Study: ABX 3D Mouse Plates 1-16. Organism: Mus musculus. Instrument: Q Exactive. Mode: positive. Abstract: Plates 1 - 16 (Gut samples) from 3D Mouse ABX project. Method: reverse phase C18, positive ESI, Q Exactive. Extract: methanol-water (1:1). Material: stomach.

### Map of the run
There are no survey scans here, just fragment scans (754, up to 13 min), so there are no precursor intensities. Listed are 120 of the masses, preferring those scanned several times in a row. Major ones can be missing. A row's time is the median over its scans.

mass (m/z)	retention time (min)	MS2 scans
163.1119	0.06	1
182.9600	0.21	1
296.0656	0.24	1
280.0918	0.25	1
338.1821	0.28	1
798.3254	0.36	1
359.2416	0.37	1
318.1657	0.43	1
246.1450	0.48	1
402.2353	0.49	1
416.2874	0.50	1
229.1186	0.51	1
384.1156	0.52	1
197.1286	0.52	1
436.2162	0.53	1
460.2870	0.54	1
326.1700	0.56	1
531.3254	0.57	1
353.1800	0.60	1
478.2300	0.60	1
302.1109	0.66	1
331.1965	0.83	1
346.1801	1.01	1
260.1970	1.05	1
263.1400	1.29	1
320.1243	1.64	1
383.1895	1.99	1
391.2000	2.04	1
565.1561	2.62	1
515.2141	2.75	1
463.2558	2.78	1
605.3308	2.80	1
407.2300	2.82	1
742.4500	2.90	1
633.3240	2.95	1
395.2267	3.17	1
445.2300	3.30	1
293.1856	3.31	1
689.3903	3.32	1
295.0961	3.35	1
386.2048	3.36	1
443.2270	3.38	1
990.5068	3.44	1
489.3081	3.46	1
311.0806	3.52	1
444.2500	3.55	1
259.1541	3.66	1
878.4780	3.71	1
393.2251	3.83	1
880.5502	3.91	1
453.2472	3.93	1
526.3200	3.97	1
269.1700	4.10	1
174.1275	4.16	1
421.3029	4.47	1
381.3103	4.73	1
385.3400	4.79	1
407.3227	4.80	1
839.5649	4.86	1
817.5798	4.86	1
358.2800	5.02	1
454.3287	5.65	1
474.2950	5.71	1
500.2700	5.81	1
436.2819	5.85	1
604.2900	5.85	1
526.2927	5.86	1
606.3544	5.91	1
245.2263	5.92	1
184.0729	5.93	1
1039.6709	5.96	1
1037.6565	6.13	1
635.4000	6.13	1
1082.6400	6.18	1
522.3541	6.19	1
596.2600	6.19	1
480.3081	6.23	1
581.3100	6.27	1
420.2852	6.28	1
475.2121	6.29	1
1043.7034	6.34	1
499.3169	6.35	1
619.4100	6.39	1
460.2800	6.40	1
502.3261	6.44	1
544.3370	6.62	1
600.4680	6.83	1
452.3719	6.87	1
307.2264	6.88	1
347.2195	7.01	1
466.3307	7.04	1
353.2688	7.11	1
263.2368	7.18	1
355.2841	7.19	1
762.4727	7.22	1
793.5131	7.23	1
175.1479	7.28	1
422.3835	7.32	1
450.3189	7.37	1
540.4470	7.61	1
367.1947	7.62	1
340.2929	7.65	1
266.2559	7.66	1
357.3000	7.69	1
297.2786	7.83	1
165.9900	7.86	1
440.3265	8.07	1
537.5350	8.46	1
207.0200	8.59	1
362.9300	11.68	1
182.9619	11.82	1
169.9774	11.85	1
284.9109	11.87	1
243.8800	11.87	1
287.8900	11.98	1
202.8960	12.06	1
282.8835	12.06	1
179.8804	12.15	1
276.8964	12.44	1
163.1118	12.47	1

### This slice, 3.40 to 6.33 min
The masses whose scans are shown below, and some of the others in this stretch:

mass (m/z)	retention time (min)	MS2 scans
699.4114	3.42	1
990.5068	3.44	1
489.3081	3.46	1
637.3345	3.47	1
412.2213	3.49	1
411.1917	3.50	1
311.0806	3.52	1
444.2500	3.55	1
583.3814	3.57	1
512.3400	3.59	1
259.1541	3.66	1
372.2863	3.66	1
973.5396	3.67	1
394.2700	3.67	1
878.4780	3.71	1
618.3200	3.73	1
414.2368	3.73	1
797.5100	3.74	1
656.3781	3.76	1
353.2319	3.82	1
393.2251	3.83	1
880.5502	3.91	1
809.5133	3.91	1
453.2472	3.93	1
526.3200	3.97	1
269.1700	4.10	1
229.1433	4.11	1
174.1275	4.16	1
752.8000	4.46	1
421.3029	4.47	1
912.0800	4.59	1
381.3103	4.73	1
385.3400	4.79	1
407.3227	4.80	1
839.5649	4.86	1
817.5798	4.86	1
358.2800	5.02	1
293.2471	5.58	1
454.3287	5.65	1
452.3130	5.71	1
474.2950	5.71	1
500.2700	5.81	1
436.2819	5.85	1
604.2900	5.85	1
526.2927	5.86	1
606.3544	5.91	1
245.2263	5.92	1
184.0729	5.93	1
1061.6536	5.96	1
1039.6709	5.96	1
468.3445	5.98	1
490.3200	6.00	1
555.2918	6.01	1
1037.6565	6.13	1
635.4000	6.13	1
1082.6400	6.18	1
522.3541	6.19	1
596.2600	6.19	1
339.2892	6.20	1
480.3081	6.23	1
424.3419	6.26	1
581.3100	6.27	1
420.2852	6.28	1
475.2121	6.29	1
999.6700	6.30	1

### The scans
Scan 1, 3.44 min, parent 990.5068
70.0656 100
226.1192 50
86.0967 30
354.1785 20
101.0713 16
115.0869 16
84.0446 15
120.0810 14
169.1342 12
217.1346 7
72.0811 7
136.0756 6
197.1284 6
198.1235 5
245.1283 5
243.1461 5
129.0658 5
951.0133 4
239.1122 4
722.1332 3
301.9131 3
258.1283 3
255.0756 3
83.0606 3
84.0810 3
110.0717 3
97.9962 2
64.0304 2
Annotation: Low-mass fragments fit 169.1342 C9H17N2O+, 136.0756 C8H10NO+, 120.0810 C8H10N+, 115.0869 C5H11N2O+, 101.0713 C4H9N2O+, 86.0967 C5H12N+, 84.0446 C4H6NO+, 72.0811 C4H10N+, 70.0656 C4H8N+. Formula: undetermined. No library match.

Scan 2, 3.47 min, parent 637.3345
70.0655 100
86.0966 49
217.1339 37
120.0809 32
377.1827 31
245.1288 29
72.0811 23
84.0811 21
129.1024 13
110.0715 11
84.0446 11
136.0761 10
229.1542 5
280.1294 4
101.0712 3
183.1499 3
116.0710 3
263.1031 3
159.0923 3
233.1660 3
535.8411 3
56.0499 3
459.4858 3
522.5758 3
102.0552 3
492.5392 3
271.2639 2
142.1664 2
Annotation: Low-mass fragments fit 136.0761 C8H10NO+, 129.1024 C6H13N2O+, 120.0809 C8H10N+, 110.0715 C5H8N3+, 86.0966 C5H12N+, 84.0811 C5H10N+, 84.0446 C4H6NO+, 72.0811 C4H10N+, 70.0655 C4H8N+. Formula: undetermined. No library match.

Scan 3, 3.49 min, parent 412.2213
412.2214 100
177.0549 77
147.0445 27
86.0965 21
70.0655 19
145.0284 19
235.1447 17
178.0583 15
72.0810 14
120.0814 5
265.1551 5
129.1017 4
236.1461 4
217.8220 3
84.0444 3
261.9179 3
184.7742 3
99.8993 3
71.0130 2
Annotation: C23H30N3O4+; most likely C23H29N3O4 as [M+H]+. No structure assigned. A better scan would help confirm this.
Assigned peaks: 70.0655: C4H8N+; 72.0810: C4H10N+; 86.0965: C5H12N+; 120.0814: C8H10N+; 129.1017: C6H13N2O+; 145.0284: C9H5O2+; 147.0445: C9H7O2+; 177.0549: C10H9O3+; 235.1447: C13H19N2O2+ loss of C10H11NO2; 265.1551: C14H21N2O3+ loss of C9H9NO; 412.2214: C23H30N3O4+ (precursor)

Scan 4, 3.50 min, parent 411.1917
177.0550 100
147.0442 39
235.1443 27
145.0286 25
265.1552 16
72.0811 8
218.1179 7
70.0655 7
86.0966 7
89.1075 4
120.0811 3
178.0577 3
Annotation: [M+H]+ of C23H26N2O5, probably COc1cc(C=CC(=O)NCCCCNC(=O)C=Cc2ccc(O)cc2)ccc1O.
Assigned peaks: 70.0655: C4H8N+; 72.0811: C4H10N+; 86.0966: C5H12N+; 89.1075: C4H13N2+; 145.0286: C9H5O2+; 147.0442: C9H7O2+ coumaroyl acylium; 177.0550: C10H9O3+ feruloyl acylium; 218.1179: C13H16NO2+ from *CCCCNC(=O)C=Cc1ccc(O)cc1; 235.1443: C13H19N2O2+ from *NCCCCNC(=O)C=Cc1ccc(O)cc1; 265.1552: C14H21N2O3+ loss of C9H6O2
Ranked candidates for C23H26N2O5 [M+H]+: COc1cc(C=CC(=O)NCCCCNC(=O)C=Cc2ccc(O)cc2)ccc1O 0.72; Coumaroyl feruloylputrescine, COc1cc(C=CC(=O)N(CCCCN)C(=O)C=Cc2ccc(O)cc2)ccc1O 0.04; none of these 0.24

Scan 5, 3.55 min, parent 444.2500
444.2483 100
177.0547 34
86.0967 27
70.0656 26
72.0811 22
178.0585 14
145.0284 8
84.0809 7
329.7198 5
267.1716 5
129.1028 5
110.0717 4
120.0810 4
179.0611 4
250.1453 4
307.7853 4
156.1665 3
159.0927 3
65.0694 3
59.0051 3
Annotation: Low-mass fragments fit 129.1028 C6H13N2O+, 120.0810 C8H10N+, 110.0717 C5H8N3+, 86.0967 C5H12N+, 84.0809 C5H10N+, 72.0811 C4H10N+, 70.0656 C4H8N+. Formula: undetermined. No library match.

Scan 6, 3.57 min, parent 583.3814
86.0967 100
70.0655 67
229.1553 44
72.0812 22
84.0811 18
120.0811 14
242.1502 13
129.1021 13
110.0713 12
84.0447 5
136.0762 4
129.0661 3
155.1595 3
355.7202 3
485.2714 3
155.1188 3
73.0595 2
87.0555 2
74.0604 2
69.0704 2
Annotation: Tentative composition C28H51N6O7+.
Assigned peaks: 70.0655: C4H8N+; 72.0812: C4H10N+; 84.0447: C4H6NO+; 84.0811: C5H10N+; 86.0967: C5H12N+; 110.0713: C5H8N3+; 120.0811: C8H10N+; 129.1021: C6H13N2O+; 136.0762: C8H10NO+; 229.1553: C11H21N2O3+; 242.1502: C11H20N3O3+

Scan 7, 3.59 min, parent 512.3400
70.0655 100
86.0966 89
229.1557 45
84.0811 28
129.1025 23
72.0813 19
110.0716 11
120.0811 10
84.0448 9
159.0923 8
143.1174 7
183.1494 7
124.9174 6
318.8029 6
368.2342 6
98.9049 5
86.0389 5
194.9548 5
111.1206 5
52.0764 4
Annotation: Low-mass fragments fit 159.0923 C10H11N2+, 129.1025 C6H13N2O+, 120.0811 C8H10N+, 110.0716 C5H8N3+, 86.0966 C5H12N+, 84.0811 C5H10N+, 84.0448 C4H6NO+, 72.0813 C4H10N+, 70.0655 C4H8N+. Formula: undetermined. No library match.

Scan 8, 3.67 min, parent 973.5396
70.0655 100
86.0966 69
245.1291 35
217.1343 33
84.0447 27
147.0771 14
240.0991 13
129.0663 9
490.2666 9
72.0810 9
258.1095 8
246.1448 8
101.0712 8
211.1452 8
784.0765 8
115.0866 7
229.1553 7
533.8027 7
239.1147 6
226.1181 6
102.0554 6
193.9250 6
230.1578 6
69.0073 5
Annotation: Low-mass fragments fit 147.0771 C5H11N2O3+, 129.0663 C5H9N2O2+, 115.0866 C5H11N2O+, 102.0554 C4H8NO2+, 101.0712 C4H9N2O+, 86.0966 C5H12N+, 84.0447 C4H6NO+, 72.0810 C4H10N+, 70.0655 C4H8N+. Formula: undetermined. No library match.

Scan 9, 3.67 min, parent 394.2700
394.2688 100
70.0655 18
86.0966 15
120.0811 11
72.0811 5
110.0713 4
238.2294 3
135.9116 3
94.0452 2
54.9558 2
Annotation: Candidate ion formulas, none certain: C21H36N3O4+ 0.89. Top candidate: [M+H]+ of C21H35N3O4. If C21H36N3O4+: peaks explained: 120.0811 C8H10N+, 110.0713 C5H8N3+, 86.0966 C5H12N+, 72.0811 C4H10N+, 70.0655 C4H8N+. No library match.

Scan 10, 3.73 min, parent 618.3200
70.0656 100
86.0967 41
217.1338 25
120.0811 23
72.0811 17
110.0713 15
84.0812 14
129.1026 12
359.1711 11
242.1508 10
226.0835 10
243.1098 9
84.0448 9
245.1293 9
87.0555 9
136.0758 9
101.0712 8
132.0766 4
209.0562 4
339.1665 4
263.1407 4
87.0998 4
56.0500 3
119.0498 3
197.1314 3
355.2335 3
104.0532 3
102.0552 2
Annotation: Low-mass fragments fit 136.0758 C8H10NO+, 129.1026 C6H13N2O+, 120.0811 C8H10N+, 110.0713 C5H8N3+, 101.0712 C4H9N2O+, 87.0555 C3H7N2O+, 86.0967 C5H12N+, 84.0812 C5H10N+, 84.0448 C4H6NO+, 72.0811 C4H10N+, 70.0656 C4H8N+. Formula: undetermined. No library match.

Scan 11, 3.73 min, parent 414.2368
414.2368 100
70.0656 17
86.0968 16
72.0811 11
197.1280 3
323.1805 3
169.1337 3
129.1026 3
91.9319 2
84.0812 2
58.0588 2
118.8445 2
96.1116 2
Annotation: Tentative composition C23H32N3O4+. May be an in-source fragment.
Assigned peaks: 70.0656: C4H8N+; 72.0811: C4H10N+; 84.0812: C5H10N+; 86.0968: C5H12N+; 129.1026: C6H13N2O+; 169.1337: C9H17N2O+; 197.1280: C10H17N2O2+; 414.2368: C23H32N3O4+ (precursor)

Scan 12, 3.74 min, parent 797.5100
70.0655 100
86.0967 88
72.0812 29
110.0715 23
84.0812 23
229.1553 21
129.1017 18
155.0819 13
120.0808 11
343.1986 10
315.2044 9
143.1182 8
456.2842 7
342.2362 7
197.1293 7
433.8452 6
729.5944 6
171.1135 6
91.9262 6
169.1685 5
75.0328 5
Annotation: Low-mass fragments fit 171.1135 C8H15N2O2+, 155.0819 C7H11N2O2+, 143.1182 C7H15N2O+, 120.0808 C8H10N+, 110.0715 C5H8N3+, 86.0967 C5H12N+, 84.0812 C5H10N+, 72.0812 C4H10N+, 70.0655 C4H8N+. Formula: undetermined. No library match.

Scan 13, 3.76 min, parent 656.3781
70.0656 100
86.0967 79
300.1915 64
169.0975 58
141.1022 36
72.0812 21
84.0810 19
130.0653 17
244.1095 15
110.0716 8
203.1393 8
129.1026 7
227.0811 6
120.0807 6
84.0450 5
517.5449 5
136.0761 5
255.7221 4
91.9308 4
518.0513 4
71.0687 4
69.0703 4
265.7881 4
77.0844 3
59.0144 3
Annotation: Tentative composition C33H50N7O7+.
Assigned peaks: 69.0703: C5H9+; 70.0656: C4H8N+; 72.0812: C4H10N+; 84.0450: C4H6NO+; 84.0810: C5H10N+; 86.0967: C5H12N+; 110.0716: C5H8N3+; 120.0807: C8H10N+; 129.1026: C6H13N2O+; 130.0653: C9H8N+; 136.0761: C8H10NO+; 141.1022: C7H13N2O+; 169.0975: C8H13N2O2+; 203.1393: C9H19N2O3+; 227.0811: C13H11N2O2+; 244.1095: C15H16O3+•; 300.1915: C14H26N3O4+

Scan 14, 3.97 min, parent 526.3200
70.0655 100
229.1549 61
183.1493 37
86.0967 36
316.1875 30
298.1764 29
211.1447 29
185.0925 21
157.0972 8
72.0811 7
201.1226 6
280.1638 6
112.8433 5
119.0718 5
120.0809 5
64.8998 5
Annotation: Low-mass fragments fit 157.0972 C7H13N2O2+, 86.0967 C5H12N+, 72.0811 C4H10N+, 70.0655 C4H8N+. Formula: undetermined. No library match.

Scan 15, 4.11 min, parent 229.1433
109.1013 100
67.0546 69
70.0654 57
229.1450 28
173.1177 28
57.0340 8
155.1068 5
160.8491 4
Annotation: Low-mass fragments fit 173.1177 C9H17O3+, 155.1068 C9H15O2+, 109.1013 C8H13+, 70.0654 C4H8N+, 67.0546 C5H7+, 57.0340 C3H5O+. Formula: undetermined. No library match.

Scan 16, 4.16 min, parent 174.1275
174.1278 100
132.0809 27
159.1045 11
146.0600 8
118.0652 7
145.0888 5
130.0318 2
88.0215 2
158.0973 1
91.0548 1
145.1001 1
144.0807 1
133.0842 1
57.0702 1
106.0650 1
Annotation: [M+H]+ of C12H15N; probably 2,2,4-Trimethyl-1,2-dihydroquinoline, CC1=CC(C)(C)Nc2ccccc21 or a near isomer.
Assigned peaks: 57.0702: C4H9+ loss of C8H7N; 91.0548: C7H7+ loss of C5H9N; 106.0650: C7H8N+ loss of C5H8; 118.0652: C8H8N+ loss of C4H8; 132.0809: C9H10N+ loss of C3H6; 144.0807: C10H10N+ loss of C2H6; 145.0888: C10H11N+•; 158.0973: C11H12N+ loss of CH4; 159.1045: C11H13N+•; 174.1278: C12H16N+ (precursor)
Ranked candidates for C12H15N [M+H]+: 2,2,4-Trimethyl-1,2-dihydroquinoline, CC1=CC(C)(C)Nc2ccccc21 0.44; none of these 0.56

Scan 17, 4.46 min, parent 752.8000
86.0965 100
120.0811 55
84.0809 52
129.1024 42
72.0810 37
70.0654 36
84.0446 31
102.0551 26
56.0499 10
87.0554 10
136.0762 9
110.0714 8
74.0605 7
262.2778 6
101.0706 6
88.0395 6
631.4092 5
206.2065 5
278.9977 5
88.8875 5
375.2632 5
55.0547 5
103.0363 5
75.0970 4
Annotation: Low-mass fragments fit 120.0811 C8H10N+, 86.0965 C5H12N+, 84.0809 C5H10N+, 72.0810 C4H10N+, 70.0654 C4H8N+, 56.0499 C3H6N+. Candidate ion formulas, none certain: C53H102N+ 0.55. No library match.

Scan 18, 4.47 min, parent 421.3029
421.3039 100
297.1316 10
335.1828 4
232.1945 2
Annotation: Ion formula C22H42N2NaO4+; adduct and structure open. This ion alone may not settle the call.

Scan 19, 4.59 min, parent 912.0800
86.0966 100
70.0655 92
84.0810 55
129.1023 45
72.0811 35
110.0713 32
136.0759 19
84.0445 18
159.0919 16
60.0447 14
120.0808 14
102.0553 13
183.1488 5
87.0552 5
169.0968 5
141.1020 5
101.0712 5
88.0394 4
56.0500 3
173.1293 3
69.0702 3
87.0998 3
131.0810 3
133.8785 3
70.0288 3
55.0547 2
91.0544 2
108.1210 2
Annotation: Low-mass fragments fit 159.0919 C10H11N2+, 136.0759 C8H10NO+, 129.1023 C6H13N2O+, 120.0808 C8H10N+, 110.0713 C5H8N3+, 102.0553 C4H8NO2+, 87.0552 C3H7N2O+, 86.0966 C5H12N+, 84.0810 C5H10N+, 84.0445 C4H6NO+, 72.0811 C4H10N+, 70.0655 C4H8N+, 60.0447 C2H6NO+. Formula: undetermined. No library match.

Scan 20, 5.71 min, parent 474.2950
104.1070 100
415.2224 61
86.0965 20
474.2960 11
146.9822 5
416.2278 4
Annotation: Tentatively the lipid LPC O-14:1 (C22H46NO6P, [M+Na]+).
Assigned peaks: 86.0965: C5H12N+; 104.1070: C5H14NO+; 146.9822: C2H5NaO4P+; 415.2224: C19H37NaO6P+ loss of C3H9N; 474.2960: C22H46NNaO6P+ (precursor)

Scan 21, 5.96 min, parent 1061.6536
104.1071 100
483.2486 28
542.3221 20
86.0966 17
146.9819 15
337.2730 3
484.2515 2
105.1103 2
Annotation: Tentative composition C52H100N2NaO14P2+.
Assigned peaks: 86.0966: C5H12N+; 104.1071: C5H14NO+; 146.9819: C2H5NaO4P+

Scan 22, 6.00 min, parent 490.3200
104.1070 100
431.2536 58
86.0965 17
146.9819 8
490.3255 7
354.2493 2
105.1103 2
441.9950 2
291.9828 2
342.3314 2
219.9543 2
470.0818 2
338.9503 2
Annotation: Low-mass fragments fit 104.1070 C5H14NO+, 86.0965 C5H12N+. Formula: undetermined. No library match.

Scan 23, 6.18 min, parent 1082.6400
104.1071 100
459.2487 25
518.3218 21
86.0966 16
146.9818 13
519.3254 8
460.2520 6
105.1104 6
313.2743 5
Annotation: Low-mass fragments fit 104.1071 C5H14NO+, 86.0966 C5H12N+. Formula: undetermined. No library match.

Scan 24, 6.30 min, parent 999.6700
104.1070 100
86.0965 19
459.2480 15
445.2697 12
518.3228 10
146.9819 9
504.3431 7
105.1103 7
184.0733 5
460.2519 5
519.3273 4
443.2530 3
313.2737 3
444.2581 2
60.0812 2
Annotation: Low-mass fragments fit 104.1070 C5H14NO+, 86.0965 C5H12N+. Formula: undetermined. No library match.

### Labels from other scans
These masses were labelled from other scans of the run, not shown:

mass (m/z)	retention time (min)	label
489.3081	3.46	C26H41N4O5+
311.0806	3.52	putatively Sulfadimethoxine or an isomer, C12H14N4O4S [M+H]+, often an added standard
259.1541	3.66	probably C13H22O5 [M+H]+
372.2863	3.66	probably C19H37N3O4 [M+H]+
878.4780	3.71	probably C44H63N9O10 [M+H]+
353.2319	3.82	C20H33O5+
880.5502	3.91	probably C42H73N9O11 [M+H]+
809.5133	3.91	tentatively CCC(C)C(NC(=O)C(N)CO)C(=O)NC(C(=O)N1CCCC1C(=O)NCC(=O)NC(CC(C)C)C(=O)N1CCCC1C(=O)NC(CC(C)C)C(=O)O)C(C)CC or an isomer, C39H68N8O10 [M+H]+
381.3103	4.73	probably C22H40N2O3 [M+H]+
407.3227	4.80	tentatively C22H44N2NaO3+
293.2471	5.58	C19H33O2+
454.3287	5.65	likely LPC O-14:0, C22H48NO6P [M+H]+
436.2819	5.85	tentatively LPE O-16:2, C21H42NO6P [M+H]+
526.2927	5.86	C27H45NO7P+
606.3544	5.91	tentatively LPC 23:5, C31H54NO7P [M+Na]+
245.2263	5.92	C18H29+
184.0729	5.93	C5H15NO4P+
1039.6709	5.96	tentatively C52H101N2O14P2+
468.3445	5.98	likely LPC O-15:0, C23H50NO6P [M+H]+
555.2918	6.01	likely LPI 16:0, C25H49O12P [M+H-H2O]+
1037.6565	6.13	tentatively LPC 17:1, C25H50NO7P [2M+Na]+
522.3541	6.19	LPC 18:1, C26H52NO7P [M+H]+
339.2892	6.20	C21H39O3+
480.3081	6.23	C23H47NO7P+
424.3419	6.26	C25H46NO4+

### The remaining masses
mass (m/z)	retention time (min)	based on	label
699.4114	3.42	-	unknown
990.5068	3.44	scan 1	unknown
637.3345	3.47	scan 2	unknown
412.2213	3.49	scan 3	probably C23H29N3O4 [M+H]+
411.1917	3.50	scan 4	likely COc1cc(C=CC(=O)NCCCCNC(=O)C=Cc2ccc(O)cc2)ccc1O, C23H26N2O5 [M+H]+
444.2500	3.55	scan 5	unknown
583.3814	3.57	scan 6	tentatively C28H51N6O7+
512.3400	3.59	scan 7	unknown
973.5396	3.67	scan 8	unknown
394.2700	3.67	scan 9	unknown
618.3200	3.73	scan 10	unknown
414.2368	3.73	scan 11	tentatively C23H32N3O4+
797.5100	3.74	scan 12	unknown
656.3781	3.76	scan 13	tentatively C33H50N7O7+
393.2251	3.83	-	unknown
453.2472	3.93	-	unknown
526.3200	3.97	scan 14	unknown
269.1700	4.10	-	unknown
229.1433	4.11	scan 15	unknown
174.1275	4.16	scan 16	likely 2,2,4-Trimethyl-1,2-dihydroquinoline or an isomer, C12H15N [M+H]+, usually a lab contaminant
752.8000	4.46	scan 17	unknown
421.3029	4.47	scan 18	probably C22H42N2NaO4+
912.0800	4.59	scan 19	unknown
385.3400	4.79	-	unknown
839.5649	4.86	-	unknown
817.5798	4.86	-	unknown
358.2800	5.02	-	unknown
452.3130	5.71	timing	probably [M+H]+ of the molecule that gives 474.2950 (tentatively LPC O-14:1)
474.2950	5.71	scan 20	tentatively LPC O-14:1, C22H46NO6P [M+Na]+
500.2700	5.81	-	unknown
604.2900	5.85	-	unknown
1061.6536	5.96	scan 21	tentatively C52H100N2NaO14P2+
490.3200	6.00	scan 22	unknown
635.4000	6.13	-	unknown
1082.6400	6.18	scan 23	unknown
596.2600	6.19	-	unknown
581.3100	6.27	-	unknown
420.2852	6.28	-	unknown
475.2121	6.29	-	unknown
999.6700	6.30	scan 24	unknown

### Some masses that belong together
- At 5.71 min, 2 masses probably come from one molecule, tentatively LPC O-14:1 (C22H46NO6P): 474.2950 [M+Na]+ and 452.3130 [M+H]+.